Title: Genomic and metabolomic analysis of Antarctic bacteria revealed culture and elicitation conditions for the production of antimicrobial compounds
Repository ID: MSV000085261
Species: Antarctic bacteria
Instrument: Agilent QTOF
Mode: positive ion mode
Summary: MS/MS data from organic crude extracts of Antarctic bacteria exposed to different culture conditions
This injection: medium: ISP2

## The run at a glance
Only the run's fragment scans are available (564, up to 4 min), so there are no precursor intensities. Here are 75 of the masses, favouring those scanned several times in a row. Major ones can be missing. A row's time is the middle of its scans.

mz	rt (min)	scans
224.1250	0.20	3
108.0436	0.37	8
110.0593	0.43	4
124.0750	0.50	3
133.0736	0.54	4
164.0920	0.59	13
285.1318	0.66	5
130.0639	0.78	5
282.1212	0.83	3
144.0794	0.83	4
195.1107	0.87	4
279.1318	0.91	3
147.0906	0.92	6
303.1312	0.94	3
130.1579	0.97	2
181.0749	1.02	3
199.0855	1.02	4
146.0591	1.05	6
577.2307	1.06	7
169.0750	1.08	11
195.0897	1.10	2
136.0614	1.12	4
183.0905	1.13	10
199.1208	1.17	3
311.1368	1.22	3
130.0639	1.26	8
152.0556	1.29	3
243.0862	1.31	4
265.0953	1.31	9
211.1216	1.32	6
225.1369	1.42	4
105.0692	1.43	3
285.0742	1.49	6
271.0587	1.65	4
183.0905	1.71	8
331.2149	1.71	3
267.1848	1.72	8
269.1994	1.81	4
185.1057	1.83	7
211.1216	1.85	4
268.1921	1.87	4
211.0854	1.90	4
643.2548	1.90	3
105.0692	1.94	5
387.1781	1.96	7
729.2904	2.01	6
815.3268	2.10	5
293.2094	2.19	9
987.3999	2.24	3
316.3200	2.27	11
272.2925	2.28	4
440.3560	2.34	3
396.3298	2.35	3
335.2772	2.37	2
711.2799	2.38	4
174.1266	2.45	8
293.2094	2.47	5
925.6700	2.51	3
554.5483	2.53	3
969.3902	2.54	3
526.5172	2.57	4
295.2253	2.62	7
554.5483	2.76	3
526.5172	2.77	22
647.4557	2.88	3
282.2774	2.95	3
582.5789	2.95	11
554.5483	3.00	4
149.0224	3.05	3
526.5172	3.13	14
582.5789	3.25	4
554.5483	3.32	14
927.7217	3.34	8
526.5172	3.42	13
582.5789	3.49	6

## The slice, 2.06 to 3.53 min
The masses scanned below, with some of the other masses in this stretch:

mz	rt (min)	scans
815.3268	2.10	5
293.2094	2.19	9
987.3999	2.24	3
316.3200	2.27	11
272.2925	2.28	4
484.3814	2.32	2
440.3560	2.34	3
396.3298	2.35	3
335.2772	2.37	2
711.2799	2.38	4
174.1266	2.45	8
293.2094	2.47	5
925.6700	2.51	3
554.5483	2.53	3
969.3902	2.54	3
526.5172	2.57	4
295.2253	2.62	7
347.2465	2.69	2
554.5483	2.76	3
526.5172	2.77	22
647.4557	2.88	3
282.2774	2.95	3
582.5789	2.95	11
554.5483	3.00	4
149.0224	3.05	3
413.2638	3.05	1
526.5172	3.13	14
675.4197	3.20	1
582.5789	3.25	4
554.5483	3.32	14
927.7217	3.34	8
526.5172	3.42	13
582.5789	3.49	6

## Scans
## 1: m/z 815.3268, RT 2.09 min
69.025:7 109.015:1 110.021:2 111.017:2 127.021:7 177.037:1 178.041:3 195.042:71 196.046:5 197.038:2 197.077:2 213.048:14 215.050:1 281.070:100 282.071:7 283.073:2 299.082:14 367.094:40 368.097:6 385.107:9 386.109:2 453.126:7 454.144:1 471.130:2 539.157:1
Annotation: Best ion formula, uncertain: C36H56NaO19+. This scan alone may not settle the call.

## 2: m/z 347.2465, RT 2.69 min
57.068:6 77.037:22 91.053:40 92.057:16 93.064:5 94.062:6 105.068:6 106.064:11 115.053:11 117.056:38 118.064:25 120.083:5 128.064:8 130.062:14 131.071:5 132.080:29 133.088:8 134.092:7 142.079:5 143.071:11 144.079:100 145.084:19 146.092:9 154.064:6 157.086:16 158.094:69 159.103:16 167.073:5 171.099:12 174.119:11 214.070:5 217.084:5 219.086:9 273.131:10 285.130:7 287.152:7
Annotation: Best ion formula, uncertain: C24H31N2+.
Ranked candidates for C24H30N2 [M+H]+:
0.16 CC1=CC(C)(C)Nc2ccc(C3(C)CC(C)(C)Nc4ccccc43)cc21
0.84 none of these

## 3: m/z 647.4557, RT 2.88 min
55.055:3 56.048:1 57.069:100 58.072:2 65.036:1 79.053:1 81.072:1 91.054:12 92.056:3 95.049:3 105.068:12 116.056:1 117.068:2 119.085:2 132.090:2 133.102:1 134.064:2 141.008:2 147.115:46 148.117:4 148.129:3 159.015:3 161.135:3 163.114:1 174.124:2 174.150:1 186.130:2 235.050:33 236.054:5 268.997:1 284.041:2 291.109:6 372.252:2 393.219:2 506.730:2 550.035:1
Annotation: Tentatively Irgafos 168, CC(C)(C)c1ccc(OP(Oc2ccc(C(C)(C)C)cc2C(C)(C)C)Oc2ccc(C(C)(C)C)cc2C(C)(C)C)c(C(C)(C)C)c1 (C42H63O3P, [M+H]+). Class: Benzene and substituted derivatives.
Ranked candidates for C42H63O3P [M+H]+:
0.53 Irgafos 168, CC(C)(C)c1ccc(OP(Oc2ccc(C(C)(C)C)cc2C(C)(C)C)Oc2ccc(C(C)(C)C)cc2C(C)(C)C)c(C(C)(C)C)c1
0.47 none of these

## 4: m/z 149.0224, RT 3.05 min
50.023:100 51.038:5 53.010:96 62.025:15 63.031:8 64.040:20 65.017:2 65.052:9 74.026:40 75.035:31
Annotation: Best ion formula, uncertain: C8H5O3+. Some main peaks are unassigned, so the spectrum may be mixed.

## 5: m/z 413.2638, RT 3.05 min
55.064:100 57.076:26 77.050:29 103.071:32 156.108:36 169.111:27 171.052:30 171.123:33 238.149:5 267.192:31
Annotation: Best ion formula, uncertain: C24H38NaO4+. This scan alone may not settle the call. Some main peaks are unassigned, so the spectrum may be mixed.

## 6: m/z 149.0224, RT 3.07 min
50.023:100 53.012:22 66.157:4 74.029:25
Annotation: Best ion formula, uncertain: C8H5O3+. Some main peaks are unassigned, so the spectrum may be mixed.

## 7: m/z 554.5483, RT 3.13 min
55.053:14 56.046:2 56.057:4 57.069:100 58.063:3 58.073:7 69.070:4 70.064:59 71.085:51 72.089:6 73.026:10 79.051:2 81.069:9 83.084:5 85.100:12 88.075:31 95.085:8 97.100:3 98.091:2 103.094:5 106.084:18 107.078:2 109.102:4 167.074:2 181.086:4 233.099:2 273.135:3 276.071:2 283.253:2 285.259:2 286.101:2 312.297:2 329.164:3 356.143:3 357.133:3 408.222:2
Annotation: Best ion formula, uncertain: C35H72NO3+.

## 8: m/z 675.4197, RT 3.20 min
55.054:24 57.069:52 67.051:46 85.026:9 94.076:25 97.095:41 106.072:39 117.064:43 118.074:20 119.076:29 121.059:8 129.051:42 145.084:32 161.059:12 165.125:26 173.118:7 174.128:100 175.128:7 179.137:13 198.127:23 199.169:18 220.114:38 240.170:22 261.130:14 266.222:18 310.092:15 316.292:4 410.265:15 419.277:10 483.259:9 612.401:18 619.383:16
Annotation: Fragments with one fitting formula: 117.064 C4H9N2O2+, 57.069 C4H9+, 55.054 C4H7+.

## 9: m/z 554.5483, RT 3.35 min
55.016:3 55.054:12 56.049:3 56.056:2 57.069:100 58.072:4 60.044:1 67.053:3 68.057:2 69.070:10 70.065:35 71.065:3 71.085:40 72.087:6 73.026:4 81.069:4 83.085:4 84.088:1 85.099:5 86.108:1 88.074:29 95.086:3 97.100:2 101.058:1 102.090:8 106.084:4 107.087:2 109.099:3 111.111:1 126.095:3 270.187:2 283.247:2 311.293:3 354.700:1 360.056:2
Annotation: Best ion formula, uncertain: C35H72NO3+.

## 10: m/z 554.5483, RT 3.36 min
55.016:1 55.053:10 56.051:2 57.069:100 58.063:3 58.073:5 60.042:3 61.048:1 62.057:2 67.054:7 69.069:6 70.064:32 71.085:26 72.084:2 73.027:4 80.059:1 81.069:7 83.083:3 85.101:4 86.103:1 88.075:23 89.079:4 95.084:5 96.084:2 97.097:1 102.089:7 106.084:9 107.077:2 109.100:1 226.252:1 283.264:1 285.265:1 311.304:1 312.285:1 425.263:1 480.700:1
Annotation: Best ion formula, uncertain: C35H72NO3+.

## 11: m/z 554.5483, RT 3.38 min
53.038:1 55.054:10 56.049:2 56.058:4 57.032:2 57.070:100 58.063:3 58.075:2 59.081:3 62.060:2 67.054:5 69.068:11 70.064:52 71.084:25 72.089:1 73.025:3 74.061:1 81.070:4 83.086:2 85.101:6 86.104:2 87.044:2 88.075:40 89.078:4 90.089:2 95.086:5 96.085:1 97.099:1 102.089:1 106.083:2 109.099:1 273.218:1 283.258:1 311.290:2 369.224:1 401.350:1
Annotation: Best ion formula, uncertain: C35H72NO3+.

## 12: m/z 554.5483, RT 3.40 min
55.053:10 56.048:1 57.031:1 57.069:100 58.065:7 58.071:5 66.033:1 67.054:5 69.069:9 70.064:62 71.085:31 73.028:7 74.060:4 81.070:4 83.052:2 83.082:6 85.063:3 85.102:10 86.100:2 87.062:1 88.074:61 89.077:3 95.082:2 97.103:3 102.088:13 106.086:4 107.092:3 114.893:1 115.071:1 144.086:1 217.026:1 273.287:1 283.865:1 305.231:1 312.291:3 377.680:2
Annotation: Best ion formula, uncertain: C35H72NO3+.

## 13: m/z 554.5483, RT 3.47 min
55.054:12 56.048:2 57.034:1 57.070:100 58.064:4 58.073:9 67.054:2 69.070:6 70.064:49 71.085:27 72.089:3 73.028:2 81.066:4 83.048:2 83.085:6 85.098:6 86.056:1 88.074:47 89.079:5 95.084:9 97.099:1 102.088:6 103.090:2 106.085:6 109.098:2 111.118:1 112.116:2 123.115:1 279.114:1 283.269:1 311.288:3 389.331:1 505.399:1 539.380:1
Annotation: Best ion formula, uncertain: C35H72NO3+.

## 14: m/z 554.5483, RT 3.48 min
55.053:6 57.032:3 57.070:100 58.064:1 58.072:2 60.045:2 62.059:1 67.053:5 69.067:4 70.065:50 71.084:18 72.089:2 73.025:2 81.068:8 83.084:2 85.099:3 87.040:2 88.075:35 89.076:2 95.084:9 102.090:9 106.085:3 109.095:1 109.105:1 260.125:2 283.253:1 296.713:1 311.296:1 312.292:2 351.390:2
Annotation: Best ion formula, uncertain: C35H72NO3+.

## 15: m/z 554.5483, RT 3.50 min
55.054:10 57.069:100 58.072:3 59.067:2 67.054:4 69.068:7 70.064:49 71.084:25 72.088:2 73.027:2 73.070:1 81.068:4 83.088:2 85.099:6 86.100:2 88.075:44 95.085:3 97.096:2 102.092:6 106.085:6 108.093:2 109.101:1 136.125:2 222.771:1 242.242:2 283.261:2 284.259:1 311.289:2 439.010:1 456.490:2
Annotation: Best ion formula, uncertain: C35H72NO3+.

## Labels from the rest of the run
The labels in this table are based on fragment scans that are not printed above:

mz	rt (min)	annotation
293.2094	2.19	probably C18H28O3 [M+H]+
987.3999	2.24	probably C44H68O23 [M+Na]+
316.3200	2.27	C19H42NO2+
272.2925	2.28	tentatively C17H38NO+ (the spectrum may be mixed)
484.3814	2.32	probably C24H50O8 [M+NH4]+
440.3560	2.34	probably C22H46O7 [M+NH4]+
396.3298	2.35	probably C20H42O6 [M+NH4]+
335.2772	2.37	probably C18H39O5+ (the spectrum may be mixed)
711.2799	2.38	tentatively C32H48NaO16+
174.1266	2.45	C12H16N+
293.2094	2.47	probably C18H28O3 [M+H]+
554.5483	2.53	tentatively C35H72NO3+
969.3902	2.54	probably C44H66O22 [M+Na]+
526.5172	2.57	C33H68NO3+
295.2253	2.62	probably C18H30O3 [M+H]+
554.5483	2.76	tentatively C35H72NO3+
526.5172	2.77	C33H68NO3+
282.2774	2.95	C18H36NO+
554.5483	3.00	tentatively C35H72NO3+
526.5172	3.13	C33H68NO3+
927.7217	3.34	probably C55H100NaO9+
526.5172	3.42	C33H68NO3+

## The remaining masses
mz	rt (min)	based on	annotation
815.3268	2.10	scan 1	tentatively C36H56NaO19+
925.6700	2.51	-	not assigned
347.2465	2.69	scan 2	tentatively C24H31N2+
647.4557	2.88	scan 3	tentatively Irgafos 168, C42H63O3P [M+H]+, usually a lab contaminant
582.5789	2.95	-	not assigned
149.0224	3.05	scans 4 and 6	tentatively C8H5O3+ (the spectrum may be mixed)
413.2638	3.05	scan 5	tentatively C24H38NaO4+ (the spectrum may be mixed)
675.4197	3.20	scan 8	not assigned
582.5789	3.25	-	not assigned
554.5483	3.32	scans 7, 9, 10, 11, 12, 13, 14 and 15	tentatively C35H72NO3+
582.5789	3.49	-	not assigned